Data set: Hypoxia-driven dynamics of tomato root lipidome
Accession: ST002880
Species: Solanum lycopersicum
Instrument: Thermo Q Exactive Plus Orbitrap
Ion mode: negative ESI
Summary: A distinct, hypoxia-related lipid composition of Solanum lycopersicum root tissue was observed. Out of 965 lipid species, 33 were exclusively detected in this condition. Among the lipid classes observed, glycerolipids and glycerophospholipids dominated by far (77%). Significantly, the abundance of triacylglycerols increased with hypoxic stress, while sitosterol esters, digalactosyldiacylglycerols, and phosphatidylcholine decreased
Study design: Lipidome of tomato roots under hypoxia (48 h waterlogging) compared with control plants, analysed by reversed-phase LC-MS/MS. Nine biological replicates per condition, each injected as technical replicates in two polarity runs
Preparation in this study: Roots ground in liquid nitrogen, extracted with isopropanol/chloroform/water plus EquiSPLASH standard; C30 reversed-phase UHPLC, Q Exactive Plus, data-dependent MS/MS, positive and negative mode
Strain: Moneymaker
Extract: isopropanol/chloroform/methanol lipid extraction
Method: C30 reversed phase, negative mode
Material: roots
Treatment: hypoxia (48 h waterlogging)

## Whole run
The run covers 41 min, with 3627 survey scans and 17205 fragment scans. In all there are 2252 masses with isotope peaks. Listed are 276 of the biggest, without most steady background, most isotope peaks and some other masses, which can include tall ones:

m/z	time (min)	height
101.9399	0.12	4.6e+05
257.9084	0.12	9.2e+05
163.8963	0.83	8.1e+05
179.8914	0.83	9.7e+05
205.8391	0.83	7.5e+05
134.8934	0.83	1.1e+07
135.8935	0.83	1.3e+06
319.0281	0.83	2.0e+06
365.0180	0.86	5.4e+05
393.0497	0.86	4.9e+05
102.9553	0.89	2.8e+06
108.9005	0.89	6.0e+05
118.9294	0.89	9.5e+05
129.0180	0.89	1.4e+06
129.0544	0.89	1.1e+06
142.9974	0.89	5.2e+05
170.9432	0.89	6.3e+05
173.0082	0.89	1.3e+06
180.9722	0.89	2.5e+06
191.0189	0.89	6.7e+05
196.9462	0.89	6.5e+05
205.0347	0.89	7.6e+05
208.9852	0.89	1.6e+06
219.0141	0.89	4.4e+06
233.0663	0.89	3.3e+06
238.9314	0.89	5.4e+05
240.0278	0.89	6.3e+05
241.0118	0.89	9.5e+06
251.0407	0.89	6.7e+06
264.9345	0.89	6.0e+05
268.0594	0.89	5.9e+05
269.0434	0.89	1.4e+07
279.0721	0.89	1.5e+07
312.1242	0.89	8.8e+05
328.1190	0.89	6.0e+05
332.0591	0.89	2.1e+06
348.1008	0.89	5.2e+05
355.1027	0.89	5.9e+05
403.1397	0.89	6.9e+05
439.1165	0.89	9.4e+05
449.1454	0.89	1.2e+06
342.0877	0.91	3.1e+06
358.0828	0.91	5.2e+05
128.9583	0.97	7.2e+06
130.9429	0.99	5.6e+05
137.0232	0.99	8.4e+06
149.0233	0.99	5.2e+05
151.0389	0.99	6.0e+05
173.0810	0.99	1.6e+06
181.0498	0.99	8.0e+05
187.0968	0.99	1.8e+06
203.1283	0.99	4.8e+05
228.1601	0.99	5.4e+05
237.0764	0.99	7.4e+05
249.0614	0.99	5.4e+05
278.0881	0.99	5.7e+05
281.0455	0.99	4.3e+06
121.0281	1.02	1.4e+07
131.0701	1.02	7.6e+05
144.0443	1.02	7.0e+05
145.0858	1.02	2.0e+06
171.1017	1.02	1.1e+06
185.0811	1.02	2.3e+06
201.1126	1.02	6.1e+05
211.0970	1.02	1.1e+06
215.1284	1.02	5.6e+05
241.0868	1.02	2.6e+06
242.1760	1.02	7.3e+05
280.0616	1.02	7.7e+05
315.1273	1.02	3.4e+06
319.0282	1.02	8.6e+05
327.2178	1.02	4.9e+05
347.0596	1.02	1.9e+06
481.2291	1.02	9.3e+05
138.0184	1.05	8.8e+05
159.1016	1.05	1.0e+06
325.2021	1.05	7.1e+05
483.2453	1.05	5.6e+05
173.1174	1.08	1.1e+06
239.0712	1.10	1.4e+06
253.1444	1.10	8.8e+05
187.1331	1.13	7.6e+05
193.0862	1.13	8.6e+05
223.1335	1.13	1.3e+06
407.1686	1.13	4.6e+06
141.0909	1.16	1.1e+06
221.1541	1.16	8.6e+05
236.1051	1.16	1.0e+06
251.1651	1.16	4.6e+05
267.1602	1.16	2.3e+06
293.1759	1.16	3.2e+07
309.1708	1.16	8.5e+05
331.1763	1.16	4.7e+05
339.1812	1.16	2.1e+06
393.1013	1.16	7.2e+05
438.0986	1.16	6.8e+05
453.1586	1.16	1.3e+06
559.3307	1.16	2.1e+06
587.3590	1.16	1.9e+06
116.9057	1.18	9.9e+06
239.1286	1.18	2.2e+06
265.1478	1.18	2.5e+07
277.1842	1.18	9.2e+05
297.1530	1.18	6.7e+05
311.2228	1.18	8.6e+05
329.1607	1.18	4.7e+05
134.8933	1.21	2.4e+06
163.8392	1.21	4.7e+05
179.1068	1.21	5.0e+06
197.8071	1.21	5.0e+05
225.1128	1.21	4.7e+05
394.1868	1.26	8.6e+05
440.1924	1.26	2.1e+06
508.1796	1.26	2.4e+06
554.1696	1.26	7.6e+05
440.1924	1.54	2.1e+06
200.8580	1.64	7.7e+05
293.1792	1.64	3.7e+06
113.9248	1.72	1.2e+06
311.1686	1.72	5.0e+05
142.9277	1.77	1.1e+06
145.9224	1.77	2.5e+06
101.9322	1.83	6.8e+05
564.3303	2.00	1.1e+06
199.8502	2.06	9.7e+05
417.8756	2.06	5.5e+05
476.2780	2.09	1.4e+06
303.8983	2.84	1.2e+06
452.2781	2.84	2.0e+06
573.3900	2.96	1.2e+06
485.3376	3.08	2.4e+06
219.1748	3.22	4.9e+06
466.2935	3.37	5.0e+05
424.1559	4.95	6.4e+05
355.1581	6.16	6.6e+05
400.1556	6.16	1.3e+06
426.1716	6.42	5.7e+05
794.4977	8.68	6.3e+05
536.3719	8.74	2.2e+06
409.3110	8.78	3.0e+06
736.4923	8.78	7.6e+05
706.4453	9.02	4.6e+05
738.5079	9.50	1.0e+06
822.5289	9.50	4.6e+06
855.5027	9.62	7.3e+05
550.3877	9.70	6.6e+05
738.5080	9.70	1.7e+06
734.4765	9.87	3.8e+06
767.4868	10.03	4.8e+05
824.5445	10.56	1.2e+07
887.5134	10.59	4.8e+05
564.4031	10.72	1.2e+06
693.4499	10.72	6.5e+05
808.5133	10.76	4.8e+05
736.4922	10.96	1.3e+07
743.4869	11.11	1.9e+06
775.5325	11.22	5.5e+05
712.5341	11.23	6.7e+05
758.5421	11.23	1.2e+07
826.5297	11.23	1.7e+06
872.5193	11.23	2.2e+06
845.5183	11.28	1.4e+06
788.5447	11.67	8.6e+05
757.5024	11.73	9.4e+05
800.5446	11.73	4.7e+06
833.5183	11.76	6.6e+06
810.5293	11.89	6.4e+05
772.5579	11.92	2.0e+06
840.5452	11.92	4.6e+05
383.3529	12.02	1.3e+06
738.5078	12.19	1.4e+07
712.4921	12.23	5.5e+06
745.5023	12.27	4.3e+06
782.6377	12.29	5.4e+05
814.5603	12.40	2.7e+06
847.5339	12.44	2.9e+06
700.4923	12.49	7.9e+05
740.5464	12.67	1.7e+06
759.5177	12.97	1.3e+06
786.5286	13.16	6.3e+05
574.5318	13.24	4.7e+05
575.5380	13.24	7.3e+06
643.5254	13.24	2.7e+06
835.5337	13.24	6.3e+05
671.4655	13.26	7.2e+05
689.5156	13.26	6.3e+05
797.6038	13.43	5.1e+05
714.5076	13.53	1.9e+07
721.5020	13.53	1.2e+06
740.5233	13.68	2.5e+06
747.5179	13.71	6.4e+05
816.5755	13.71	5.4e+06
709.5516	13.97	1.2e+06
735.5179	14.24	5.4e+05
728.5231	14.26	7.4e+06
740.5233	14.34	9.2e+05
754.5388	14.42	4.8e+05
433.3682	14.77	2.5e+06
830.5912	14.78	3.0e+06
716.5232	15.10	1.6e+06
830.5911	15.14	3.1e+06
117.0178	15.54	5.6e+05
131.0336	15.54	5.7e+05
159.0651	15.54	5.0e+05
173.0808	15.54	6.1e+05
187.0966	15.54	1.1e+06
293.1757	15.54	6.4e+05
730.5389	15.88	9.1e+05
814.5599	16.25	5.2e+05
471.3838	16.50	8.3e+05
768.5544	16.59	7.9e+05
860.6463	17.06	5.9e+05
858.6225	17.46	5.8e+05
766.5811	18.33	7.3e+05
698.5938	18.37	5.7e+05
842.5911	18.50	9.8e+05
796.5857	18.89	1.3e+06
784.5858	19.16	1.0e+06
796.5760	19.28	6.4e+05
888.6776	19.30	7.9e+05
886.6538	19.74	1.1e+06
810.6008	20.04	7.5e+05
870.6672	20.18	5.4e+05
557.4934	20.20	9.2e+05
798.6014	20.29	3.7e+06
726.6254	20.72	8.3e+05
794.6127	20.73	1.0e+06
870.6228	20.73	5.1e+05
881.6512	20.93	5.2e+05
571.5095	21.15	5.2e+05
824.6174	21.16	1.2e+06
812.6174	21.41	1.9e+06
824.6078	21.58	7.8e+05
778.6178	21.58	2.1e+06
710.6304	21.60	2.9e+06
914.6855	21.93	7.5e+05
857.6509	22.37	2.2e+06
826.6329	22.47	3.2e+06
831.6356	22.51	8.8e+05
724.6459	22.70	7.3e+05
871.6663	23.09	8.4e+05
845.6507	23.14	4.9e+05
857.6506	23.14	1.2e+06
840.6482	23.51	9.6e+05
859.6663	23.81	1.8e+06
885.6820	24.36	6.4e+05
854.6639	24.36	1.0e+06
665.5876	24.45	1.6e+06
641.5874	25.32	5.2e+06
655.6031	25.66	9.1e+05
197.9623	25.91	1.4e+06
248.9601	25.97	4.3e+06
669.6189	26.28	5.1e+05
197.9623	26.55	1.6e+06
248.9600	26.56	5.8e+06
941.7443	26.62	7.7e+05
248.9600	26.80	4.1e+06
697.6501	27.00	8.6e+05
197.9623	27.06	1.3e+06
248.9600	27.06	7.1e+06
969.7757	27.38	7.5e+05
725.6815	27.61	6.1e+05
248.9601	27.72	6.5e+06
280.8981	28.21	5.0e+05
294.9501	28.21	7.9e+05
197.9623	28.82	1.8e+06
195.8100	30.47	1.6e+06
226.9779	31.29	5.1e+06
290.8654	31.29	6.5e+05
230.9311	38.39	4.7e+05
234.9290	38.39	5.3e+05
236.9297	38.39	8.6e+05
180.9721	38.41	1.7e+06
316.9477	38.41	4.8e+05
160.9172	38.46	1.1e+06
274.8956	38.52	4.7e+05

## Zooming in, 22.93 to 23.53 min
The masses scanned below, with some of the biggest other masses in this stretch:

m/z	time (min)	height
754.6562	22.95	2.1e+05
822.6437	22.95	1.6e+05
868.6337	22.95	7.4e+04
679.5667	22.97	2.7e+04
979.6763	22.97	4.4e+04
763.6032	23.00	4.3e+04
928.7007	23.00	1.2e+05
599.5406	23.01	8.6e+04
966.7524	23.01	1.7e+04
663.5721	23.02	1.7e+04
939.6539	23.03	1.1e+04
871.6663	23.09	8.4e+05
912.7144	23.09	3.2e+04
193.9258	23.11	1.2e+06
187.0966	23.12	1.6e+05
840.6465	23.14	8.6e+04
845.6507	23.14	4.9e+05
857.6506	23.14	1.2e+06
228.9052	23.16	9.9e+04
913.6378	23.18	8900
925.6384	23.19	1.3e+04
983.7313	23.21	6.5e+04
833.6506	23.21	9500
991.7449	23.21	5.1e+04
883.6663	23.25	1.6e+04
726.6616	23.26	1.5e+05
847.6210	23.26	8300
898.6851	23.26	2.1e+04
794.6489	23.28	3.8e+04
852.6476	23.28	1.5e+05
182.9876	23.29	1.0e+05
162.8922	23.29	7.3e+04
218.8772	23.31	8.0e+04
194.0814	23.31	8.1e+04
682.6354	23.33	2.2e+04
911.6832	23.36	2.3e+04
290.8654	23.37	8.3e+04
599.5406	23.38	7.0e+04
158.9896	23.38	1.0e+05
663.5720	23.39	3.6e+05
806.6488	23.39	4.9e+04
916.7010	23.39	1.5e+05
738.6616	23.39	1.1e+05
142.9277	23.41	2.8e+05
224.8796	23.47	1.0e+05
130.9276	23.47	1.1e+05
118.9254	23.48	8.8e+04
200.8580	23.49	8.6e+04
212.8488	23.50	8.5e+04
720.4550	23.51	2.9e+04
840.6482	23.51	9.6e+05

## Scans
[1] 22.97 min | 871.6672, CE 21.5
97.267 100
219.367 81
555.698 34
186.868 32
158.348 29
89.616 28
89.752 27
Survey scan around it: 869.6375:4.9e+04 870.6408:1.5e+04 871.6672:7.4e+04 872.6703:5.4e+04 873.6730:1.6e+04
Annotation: Ion formula probably C53H91O9-. A better scan would help confirm this. Some main peaks are unassigned, so the spectrum may be mixed.

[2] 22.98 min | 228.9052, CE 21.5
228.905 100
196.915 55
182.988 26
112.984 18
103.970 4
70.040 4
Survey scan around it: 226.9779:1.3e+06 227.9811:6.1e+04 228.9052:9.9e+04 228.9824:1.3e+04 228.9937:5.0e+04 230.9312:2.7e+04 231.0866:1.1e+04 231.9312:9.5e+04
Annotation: Likely inorganic or metal-containing ion.

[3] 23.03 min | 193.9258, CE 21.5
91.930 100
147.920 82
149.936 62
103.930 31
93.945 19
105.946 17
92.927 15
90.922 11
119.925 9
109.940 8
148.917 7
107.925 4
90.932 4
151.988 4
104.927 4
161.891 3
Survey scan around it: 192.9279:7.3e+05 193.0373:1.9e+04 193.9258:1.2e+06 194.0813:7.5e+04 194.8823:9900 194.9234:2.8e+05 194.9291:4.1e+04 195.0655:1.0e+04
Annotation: Likely inorganic or metal-containing ion.

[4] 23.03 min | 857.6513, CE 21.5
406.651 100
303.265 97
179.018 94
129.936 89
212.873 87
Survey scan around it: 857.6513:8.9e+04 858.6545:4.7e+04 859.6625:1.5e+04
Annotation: Ion formula probably C52H89O9-. A better scan would help confirm this. Some main peaks are unassigned, so the spectrum may be mixed.

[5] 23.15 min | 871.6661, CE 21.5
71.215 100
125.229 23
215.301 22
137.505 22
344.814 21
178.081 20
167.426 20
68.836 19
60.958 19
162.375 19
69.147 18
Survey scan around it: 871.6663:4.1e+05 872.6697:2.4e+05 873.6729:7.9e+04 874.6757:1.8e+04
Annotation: Ion formula probably C53H91O9-. A better scan would help confirm this. Some main peaks are unassigned, so the spectrum may be mixed.

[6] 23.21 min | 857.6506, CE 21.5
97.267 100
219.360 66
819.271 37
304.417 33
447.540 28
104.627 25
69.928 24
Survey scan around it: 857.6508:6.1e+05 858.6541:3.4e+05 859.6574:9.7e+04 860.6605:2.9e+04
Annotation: Ion formula probably C52H89O9-. A better scan would help confirm this. Some main peaks are unassigned, so the spectrum may be mixed.

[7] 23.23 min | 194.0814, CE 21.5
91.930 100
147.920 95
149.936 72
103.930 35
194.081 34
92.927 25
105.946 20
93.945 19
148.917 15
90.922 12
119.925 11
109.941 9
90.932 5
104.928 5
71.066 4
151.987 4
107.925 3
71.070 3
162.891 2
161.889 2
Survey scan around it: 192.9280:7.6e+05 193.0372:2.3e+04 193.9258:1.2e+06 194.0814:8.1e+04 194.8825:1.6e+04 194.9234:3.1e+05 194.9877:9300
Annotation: Likely inorganic or metal-containing ion. The spectrum may be mixed.

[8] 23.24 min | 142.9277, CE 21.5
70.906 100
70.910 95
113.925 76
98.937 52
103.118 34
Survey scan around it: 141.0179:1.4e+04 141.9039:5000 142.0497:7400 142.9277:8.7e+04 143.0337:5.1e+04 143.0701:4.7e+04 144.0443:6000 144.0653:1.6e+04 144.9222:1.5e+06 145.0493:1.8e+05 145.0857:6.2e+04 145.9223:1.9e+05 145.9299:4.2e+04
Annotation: Likely inorganic or metal-containing ion. A better scan would help confirm this. The spectrum may be mixed.

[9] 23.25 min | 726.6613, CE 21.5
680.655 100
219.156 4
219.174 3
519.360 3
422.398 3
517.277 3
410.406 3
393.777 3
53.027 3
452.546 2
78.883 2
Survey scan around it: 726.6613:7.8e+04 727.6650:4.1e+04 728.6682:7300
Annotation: The ion is C44H88NO6-. A better scan would help confirm this.
Peak assignments: 680.655: C43H86NO4- (CH2O2 lost)

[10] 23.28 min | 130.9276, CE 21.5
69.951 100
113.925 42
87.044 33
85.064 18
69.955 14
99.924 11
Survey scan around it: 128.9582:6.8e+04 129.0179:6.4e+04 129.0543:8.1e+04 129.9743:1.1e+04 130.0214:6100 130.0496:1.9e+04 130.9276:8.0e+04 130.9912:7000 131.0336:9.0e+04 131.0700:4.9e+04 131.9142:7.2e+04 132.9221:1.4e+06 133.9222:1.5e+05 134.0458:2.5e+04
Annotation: Likely inorganic or metal-containing ion. The spectrum may be mixed.

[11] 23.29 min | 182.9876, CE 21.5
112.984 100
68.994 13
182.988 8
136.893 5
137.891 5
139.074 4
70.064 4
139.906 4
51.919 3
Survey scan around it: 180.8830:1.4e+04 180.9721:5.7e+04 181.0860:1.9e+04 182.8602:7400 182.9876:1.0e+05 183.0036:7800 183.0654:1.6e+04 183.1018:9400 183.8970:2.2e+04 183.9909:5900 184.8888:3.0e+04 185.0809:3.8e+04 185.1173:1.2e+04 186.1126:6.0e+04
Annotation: Likely inorganic or metal-containing ion. A better scan would help confirm this.

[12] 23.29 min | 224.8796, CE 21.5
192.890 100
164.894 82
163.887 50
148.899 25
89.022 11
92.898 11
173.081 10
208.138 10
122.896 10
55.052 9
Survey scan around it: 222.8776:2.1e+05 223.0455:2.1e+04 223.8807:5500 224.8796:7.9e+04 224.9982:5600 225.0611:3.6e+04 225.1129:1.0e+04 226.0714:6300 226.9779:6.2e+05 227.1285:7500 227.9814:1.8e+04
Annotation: Likely inorganic or metal-containing ion.

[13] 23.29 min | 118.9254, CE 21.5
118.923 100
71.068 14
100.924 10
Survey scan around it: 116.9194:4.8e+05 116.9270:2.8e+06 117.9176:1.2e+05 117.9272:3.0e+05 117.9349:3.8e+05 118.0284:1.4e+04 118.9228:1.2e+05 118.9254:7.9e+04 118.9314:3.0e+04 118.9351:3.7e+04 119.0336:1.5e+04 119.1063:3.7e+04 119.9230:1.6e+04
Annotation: Likely inorganic or metal-containing ion. A better scan would help confirm this. The spectrum may be mixed.

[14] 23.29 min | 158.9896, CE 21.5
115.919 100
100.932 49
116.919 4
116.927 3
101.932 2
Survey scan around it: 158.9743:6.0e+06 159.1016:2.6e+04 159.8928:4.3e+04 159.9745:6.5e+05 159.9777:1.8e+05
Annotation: Likely inorganic or metal-containing ion. The spectrum may be mixed.

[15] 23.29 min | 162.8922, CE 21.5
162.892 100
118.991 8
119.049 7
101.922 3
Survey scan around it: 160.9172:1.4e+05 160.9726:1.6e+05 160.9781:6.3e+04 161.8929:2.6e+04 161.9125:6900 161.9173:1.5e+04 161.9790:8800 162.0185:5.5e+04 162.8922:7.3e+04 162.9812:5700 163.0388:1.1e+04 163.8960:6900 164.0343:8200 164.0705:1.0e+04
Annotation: Likely inorganic or metal-containing ion. A better scan would help confirm this.

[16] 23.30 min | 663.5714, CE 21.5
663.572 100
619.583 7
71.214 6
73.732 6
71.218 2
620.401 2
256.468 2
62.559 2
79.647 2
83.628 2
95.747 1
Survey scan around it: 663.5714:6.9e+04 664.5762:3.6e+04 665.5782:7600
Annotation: Ion formula probably C45H75O3-. A better scan would help confirm this.

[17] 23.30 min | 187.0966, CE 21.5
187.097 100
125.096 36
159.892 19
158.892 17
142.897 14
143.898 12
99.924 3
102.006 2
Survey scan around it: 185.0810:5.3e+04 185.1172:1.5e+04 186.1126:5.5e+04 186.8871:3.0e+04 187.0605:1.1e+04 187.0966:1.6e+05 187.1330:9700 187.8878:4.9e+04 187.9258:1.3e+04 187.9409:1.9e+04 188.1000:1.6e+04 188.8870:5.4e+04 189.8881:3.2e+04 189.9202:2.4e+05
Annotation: Likely inorganic or metal-containing ion. A better scan would help confirm this.

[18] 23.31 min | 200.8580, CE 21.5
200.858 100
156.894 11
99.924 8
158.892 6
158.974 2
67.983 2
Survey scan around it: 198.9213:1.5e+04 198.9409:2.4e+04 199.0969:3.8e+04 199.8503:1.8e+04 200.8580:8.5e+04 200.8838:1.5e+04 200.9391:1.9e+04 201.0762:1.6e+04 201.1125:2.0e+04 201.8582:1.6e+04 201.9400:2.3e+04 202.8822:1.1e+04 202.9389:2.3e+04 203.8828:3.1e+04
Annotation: Likely inorganic or metal-containing ion.

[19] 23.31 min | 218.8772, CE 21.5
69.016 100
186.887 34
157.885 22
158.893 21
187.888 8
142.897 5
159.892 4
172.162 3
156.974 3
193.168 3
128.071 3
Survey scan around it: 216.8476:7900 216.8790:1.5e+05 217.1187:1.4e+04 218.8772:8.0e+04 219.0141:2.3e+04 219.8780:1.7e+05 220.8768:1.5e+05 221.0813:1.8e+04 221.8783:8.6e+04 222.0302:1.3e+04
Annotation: Likely inorganic or metal-containing ion.

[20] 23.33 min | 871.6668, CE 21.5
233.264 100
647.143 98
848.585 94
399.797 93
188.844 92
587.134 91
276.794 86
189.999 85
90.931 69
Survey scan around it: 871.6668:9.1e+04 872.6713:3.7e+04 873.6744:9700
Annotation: Ion formula probably C53H91O9-. A better scan would help confirm this. Some main peaks are unassigned, so the spectrum may be mixed.

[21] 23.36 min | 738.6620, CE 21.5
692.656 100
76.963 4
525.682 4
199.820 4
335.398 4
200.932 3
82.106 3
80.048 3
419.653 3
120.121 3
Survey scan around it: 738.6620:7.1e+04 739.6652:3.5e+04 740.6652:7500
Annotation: Ion formula probably C45H88NO6-.
Peak assignments: 692.656: C44H86NO4- (CH2O2 lost)

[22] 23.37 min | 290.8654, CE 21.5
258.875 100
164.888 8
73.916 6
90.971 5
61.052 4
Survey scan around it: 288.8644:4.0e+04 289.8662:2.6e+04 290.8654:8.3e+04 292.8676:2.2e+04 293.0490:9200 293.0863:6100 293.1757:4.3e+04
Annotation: Likely inorganic or metal-containing ion.

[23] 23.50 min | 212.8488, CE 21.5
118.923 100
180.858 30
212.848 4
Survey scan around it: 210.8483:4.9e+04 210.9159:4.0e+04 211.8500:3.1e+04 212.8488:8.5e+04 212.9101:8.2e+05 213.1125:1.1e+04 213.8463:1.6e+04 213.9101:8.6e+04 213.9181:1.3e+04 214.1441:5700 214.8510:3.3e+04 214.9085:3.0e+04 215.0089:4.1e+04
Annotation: Likely inorganic or metal-containing ion. The spectrum may be mixed.

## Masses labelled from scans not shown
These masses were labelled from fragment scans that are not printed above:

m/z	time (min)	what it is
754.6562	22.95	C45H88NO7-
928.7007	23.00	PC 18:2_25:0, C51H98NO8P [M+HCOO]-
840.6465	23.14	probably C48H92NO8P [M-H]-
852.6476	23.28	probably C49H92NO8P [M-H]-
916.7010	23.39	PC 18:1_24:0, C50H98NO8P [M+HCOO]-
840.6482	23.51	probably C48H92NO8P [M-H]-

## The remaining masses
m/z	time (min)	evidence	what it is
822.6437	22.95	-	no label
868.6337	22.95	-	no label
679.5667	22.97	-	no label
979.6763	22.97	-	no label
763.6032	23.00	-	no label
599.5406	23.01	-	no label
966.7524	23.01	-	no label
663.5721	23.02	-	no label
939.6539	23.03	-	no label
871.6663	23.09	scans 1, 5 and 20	tentatively C53H91O9- (the spectrum may be mixed)
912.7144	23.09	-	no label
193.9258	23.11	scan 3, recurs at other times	probably an inorganic or metal-containing ion (perhaps background, or a peak's tail)
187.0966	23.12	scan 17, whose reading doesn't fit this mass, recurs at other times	no label (perhaps background, or a peak's tail)
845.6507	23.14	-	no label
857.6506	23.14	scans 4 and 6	tentatively C52H89O9- (the spectrum may be mixed)
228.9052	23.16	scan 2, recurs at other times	probably an inorganic or metal-containing ion (perhaps background, or a peak's tail)
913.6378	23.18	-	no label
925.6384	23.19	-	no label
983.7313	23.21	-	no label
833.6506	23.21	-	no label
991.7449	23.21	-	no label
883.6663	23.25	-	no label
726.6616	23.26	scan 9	probably C44H88NO6-
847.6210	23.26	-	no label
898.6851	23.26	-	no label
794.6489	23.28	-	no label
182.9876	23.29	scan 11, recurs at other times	probably an inorganic or metal-containing ion (perhaps background, or a peak's tail)
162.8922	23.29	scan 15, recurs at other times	probably an inorganic or metal-containing ion (perhaps background, or a peak's tail)
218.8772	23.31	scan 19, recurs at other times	probably an inorganic or metal-containing ion (perhaps background, or a peak's tail)
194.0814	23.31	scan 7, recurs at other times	probably an inorganic or metal-containing ion (perhaps background, or a peak's tail)
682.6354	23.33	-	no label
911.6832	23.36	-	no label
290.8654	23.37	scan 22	probably an inorganic or metal-containing ion
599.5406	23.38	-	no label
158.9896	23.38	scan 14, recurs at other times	probably an inorganic or metal-containing ion (perhaps background, or a peak's tail)
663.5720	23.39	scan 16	tentatively C45H75O3-
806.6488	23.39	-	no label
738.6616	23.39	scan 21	tentatively C45H88NO6-
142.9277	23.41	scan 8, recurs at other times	probably an inorganic or metal-containing ion (perhaps background, or a peak's tail)
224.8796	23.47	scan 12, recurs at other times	probably an inorganic or metal-containing ion (perhaps background, or a peak's tail)
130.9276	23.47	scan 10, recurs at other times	probably an inorganic or metal-containing ion (perhaps background, or a peak's tail)
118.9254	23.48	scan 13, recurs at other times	probably an inorganic or metal-containing ion (perhaps background, or a peak's tail)
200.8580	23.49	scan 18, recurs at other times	probably an inorganic or metal-containing ion (perhaps background, or a peak's tail)
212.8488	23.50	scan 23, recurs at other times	probably an inorganic or metal-containing ion (perhaps background, or a peak's tail)
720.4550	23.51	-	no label